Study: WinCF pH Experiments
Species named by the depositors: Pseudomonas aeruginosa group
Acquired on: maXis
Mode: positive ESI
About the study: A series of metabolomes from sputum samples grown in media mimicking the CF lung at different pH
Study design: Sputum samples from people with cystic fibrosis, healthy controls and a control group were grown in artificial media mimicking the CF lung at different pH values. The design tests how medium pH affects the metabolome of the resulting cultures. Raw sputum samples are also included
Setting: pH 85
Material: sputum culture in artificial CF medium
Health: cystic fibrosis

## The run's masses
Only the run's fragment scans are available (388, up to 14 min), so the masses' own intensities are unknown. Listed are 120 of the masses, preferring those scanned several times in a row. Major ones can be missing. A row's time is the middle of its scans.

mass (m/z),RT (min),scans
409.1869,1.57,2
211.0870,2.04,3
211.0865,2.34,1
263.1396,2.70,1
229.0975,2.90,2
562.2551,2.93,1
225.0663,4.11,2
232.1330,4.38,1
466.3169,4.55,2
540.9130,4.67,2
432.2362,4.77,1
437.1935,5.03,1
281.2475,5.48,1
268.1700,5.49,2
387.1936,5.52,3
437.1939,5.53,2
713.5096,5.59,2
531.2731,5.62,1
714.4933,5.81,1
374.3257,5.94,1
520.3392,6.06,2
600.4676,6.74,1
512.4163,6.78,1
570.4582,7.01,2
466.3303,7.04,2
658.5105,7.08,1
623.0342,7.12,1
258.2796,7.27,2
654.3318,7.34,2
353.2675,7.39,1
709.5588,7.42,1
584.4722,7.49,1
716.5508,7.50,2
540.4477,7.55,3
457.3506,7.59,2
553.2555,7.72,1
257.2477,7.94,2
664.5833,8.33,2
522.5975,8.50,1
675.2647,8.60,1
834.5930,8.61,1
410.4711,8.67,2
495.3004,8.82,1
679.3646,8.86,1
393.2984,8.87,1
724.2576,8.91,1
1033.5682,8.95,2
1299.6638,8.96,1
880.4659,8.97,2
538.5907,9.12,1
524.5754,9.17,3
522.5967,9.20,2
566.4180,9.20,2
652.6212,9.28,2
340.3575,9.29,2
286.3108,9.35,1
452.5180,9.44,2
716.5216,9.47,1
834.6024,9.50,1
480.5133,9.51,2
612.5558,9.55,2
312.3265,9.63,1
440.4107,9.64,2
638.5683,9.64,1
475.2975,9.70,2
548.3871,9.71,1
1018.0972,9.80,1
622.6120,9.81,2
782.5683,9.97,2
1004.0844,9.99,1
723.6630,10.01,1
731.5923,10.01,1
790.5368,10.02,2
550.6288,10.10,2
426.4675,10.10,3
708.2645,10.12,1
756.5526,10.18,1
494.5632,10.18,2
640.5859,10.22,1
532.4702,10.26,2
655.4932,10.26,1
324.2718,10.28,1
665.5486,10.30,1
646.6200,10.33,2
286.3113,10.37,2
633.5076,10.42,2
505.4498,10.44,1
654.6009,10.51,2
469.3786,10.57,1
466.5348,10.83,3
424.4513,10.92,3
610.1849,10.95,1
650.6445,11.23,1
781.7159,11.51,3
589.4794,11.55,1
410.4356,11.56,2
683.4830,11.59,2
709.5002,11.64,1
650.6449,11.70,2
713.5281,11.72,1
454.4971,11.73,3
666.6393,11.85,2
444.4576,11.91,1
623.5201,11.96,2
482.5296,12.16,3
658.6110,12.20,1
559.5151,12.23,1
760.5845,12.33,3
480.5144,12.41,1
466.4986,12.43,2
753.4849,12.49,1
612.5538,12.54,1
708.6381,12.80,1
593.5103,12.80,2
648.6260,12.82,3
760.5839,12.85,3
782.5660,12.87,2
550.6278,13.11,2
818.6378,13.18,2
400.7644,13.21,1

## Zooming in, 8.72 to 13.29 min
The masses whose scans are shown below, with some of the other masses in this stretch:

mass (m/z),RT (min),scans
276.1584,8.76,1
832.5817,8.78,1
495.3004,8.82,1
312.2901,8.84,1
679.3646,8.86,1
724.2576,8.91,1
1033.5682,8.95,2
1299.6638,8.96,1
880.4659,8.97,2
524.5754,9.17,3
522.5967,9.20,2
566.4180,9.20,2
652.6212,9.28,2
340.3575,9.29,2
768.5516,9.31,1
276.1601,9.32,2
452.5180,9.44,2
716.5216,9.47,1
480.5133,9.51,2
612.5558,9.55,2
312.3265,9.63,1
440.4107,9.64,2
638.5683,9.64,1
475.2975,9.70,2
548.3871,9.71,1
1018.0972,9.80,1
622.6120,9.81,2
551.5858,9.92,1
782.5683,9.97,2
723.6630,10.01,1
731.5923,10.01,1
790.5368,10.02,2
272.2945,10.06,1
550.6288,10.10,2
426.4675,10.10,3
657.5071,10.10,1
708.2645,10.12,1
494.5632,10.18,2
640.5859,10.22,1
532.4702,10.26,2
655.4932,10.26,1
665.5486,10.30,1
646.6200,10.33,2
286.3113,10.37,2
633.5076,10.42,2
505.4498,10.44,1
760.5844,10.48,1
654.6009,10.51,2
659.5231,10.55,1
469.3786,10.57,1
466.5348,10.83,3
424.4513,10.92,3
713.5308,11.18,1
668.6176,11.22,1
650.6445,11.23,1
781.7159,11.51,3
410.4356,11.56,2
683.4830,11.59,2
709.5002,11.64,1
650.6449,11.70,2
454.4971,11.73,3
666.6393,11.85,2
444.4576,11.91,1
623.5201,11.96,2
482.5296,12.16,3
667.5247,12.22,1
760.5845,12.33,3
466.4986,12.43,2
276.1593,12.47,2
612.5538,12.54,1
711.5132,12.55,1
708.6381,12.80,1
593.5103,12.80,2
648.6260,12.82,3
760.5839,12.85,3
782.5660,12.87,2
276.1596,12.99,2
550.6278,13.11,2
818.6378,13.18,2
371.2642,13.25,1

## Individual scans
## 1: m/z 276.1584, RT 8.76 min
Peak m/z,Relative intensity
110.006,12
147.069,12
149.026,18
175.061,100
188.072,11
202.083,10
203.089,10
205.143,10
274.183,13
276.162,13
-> No confident formula. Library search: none.

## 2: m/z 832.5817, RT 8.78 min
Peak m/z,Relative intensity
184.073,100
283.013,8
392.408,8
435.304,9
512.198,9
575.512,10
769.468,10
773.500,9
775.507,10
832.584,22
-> Likely the lipid PC 40:7 (C48H82NO8P, [M+H]+).
Peaks: 184.073: C5H15NO4P+; 283.013: C15H8O4P+; 832.584: C48H83NO8P+ (precursor)

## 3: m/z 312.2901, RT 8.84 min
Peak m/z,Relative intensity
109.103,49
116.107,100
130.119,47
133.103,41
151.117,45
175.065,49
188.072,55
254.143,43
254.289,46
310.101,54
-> Ion formula probably C19H38NO2+.

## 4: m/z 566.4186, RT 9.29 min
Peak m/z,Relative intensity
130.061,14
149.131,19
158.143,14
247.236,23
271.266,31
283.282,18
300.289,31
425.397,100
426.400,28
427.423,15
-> LPE 24:0, C29H60NO7P, [M+H]+; lysophosphatidylethanolamine by its class-specific fragments.
Peaks: 149.131: C11H17+; 300.289: C18H38NO2+; 425.397: C27H53O3+ (loss of C2H8NO4P)

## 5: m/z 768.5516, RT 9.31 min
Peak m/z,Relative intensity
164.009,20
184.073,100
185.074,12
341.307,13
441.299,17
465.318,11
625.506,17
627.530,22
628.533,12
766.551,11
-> Ion formula probably C43H79NO8P+. Class: Glycerophospholipids.
Peaks: 184.073: C5H15NO4P+; 441.299: C21H46O7P+; 627.530: C41H71O4+ (loss of C2H8NO4P)

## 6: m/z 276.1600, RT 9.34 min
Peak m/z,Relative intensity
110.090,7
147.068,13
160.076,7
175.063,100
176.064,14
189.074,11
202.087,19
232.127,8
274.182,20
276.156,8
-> Likely formula C16H21NO3 ([M+H]+, ion C16H22NO3+). Class: Quinolines and derivatives.
Chance of each structure for C16H21NO3 [M+H]+: 3-hydroxy-2-(7-hydroxyheptyl)-1H-quinolin-4-one, OCCCCCCCc1nc2ccccc2c(O)c1O (in silico): 9%; CCCC(O)CCCc1nc2ccccc2c(O)c1O (in silico): 4%; not listed: 87%
Peaks: 147.068: C9H9NO+•; 160.076: C10H10NO+ (loss of C6H12O2); 175.063: C10H9NO2+•; 202.087: C12H12NO2+ (loss of C4H10O); 276.156: C16H22NO3+ (precursor)

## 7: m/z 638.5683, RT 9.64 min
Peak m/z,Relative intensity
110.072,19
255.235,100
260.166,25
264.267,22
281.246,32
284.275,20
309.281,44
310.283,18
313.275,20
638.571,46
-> No confident formula. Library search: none.

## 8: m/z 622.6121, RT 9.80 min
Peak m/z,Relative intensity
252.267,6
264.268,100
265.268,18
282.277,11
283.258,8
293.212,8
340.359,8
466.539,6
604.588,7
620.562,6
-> Lipid: Cer 18:1;O2/22:0 (C40H79NO3, [M+H]+).
Peaks: 252.267: C17H34N+; 264.268: C18H34N+; 282.277: C18H36NO+; 340.359: C22H46NO+

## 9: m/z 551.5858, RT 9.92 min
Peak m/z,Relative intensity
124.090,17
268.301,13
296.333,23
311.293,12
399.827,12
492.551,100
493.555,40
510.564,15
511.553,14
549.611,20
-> Tentative formulas, best first: C36H75N2O+ 0.09. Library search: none.

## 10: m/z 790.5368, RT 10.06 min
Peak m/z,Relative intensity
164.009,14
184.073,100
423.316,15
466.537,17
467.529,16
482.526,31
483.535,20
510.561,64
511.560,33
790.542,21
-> Ion formula probably C45H77NO8P+. Class: Glycerophospholipids.
Peaks: 184.073: C5H15NO4P+; 482.526: C32H68NO+; 790.542: C45H77NO8P+ (precursor)

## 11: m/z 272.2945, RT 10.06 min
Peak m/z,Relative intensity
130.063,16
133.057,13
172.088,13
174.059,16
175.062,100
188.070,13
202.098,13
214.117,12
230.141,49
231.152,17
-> No confident formula. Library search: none.

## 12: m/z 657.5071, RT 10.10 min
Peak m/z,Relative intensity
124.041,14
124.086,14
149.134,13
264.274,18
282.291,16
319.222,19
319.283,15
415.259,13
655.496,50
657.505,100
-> Ion formula probably C39H70NaO6+. This spectrum alone may not be enough to confirm it.

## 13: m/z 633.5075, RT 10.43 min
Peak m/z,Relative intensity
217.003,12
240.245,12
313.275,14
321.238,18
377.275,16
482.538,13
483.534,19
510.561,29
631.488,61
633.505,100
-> No confident formula. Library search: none.

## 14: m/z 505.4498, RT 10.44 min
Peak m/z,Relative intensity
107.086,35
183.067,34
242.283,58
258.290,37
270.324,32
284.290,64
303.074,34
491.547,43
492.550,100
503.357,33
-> By mass alone: 107.086 C8H11+. No confident formula. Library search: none.

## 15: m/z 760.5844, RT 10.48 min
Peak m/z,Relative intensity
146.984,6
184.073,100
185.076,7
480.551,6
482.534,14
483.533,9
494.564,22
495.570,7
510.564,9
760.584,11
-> Likely the lipid PC 34:1 (C42H82NO8P, [M+H]+).
Peaks: 146.984: C4H4O4P+; 184.073: C5H15NO4P+; 480.551: C33H70N+; 494.564: C34H72N+; 760.584: C42H83NO8P+ (precursor)

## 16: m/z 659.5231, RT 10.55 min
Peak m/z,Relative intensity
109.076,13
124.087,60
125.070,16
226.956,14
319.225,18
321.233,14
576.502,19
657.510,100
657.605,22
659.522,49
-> By mass alone: 109.076 C6H9N2+. No confident formula. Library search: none.

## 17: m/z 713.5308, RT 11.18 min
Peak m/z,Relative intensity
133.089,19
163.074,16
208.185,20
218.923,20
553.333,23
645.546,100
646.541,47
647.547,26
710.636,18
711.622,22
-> No confident formula. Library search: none.

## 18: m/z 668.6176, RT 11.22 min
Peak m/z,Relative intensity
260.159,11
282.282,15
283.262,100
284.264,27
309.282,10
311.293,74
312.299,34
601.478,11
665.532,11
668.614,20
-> Ion formula probably C41H82NO5+.
Peaks: 283.262: C18H35O2+; 311.293: C20H39O2+; 668.614: C41H82NO5+ (precursor)

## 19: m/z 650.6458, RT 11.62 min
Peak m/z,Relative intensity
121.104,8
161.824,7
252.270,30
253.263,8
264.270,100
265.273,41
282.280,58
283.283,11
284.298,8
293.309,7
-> ceramide; Cer 18:1;O2/24:0; C42H83NO3; [M+H]+.
Peaks: 252.270: C17H34N+; 264.270: C18H34N+; 282.280: C18H36NO+

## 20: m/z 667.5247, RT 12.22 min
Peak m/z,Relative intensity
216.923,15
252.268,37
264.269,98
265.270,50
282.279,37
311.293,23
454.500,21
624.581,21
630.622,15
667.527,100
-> No confident formula. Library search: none.

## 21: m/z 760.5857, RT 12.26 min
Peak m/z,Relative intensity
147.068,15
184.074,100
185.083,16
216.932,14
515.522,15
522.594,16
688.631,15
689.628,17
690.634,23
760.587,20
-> Level 3: PC 34:1 | C42H82NO8P | [M+H]+. Only the total of carbons and double bonds is known.
Peaks: 147.068: C9H9NO+•; 184.074: C5H15NO4P+; 185.083: C12H11NO+•; 522.594: C36H76N+; 760.587: C42H83NO8P+ (precursor)

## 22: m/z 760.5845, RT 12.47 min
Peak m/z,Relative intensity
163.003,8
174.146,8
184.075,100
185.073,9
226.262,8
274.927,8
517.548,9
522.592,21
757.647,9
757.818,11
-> Lipid: PC 34:1 (C42H82NO8P, [M+H]+). Sum composition; the individual chains are not resolved.

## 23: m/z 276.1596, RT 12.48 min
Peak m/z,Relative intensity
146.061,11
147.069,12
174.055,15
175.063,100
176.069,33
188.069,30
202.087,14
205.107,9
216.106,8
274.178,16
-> Likely formula C16H21NO3 ([M+H]+, ion C16H22NO3+).
Peaks: 146.061: C9H8NO+ (loss of C7H14O2); 147.069: C9H9NO+•; 174.055: C10H8NO2+ (loss of C6H14O); 175.063: C10H9NO2+•; 176.069: C10H10NO2+ (loss of C6H12O); 202.087: C12H12NO2+ (loss of C4H10O)

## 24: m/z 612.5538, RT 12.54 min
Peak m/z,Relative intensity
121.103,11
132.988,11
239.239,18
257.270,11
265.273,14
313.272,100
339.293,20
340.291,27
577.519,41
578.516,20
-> The ion is C37H74NO5+. Class: Glycerolipids.
Peaks: 313.272: C19H37O3+; 577.519: C37H69O4+ (loss of H2O + NH3); 578.516: C36H68NO4+

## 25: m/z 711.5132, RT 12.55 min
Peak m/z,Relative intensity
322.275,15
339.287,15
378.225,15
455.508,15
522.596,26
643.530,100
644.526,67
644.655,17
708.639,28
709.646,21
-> No confident formula. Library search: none.

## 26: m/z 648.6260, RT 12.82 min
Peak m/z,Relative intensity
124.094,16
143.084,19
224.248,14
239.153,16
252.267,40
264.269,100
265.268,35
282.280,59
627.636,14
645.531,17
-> Level 3: Cer 18:1;O2/24:1 | C42H81NO3 | [M+H]+.
Peaks: 252.267: C17H34N+; 264.269: C18H34N+; 282.280: C18H36NO+

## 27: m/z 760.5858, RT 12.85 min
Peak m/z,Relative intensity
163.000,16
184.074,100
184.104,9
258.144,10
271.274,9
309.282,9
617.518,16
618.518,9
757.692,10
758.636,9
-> Lipid: PC 34:1 (C42H82NO8P, [M+H]+).
Peaks: 163.000: CH8O7P+; 184.074: C5H15NO4P+; 618.518: C35H73NO5P+ (loss of C7H10O3)

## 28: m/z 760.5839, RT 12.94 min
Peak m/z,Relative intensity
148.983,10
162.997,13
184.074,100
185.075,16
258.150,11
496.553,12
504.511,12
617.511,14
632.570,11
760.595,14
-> [M+H]+ of PC 34:1, C42H82NO8P (rule-based lipid annotation).
Peaks: 184.074: C5H15NO4P+; 258.150: C16H20NO2+; 504.511: C34H66NO+; 617.511: C39H69O5+; 632.570: C37H79NO4P+ (loss of C5H4O4)

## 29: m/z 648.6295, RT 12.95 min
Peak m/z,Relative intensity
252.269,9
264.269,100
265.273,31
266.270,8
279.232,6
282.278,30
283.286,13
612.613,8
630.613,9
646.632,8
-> Lipid: Cer 18:1;O2/24:1 (C42H81NO3, [M+H]+). Double-bond positions are not determined.
Peaks: 252.269: C17H34N+; 264.269: C18H34N+; 279.232: C18H31O2+; 282.278: C18H36NO+

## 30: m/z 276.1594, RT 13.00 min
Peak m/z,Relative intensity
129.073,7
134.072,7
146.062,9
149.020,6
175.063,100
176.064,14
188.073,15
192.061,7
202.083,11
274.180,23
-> Likely formula C16H21NO3 ([M+H]+, ion C16H22NO3+).
Peaks: 175.063: C10H9NO2+•

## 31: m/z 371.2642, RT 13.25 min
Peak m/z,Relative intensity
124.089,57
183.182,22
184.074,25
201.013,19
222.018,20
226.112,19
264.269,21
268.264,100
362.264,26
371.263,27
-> No confident formula. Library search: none.

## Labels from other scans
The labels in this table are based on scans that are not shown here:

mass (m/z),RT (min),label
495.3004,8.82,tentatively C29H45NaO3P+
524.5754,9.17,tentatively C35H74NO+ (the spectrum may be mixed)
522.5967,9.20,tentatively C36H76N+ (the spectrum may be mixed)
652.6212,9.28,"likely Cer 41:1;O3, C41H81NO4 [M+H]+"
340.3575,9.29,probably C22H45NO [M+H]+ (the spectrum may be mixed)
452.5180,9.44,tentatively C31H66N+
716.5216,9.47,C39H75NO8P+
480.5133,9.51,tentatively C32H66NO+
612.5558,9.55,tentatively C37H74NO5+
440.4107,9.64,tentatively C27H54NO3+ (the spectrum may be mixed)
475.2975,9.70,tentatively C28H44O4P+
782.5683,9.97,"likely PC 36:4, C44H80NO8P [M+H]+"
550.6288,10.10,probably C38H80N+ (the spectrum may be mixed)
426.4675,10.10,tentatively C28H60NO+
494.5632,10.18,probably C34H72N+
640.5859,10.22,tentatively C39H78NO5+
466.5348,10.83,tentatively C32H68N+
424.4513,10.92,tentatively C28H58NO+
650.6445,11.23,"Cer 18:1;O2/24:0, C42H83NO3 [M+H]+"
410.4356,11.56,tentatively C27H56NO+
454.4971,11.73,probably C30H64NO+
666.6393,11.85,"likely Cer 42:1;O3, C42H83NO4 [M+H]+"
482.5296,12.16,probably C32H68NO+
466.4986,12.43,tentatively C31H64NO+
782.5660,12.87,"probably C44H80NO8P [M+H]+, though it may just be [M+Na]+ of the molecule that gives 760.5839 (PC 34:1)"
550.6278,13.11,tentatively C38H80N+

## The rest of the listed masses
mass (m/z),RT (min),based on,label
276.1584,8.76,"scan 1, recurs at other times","unknown (perhaps background, or a peak's tail)"
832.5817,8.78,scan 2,"likely PC 40:7, C48H82NO8P [M+H]+"
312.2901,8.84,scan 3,tentatively C19H38NO2+
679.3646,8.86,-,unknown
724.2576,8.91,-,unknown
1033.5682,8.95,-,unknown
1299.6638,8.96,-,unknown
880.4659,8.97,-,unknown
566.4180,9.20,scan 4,"LPE 24:0, C29H60NO7P [M+H]+"
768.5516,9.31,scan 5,tentatively C43H79NO8P+
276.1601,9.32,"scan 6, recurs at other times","probably C16H21NO3 [M+H]+ (perhaps background, or a peak's tail)"
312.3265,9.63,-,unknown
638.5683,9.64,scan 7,unknown
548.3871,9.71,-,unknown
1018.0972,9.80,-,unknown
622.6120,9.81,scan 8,"Cer 18:1;O2/22:0, C40H79NO3 [M+H]+"
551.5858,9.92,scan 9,unknown
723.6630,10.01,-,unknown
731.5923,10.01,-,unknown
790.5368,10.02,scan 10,tentatively C45H77NO8P+
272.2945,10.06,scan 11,unknown
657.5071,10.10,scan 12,tentatively C39H70NaO6+
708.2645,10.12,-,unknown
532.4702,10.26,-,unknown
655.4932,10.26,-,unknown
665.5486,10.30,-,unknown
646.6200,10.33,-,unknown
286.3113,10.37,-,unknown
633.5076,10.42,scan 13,unknown
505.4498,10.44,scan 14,unknown
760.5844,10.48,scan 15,"likely PC 34:1, C42H82NO8P [M+H]+"
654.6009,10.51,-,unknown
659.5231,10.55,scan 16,unknown
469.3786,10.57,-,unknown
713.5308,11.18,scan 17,unknown
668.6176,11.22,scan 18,tentatively C41H82NO5+
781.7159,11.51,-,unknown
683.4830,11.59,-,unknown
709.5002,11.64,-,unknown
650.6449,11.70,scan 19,"Cer 18:1;O2/24:0, C42H83NO3 [M+H]+"
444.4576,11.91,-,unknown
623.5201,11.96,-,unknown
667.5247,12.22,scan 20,unknown
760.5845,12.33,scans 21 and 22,"PC 34:1, C42H82NO8P [M+H]+"
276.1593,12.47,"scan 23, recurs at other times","probably C16H21NO3 [M+H]+ (perhaps background, or a peak's tail)"
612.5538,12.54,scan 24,C37H74NO5+
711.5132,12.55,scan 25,unknown
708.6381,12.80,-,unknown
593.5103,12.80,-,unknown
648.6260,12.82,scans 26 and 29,"Cer 18:1;O2/24:1, C42H81NO3 [M+H]+"
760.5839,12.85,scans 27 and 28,"PC 34:1, C42H82NO8P [M+H]+"
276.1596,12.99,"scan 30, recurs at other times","probably C16H21NO3 [M+H]+ (perhaps background, or a peak's tail)"
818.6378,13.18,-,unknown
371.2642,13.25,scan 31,unknown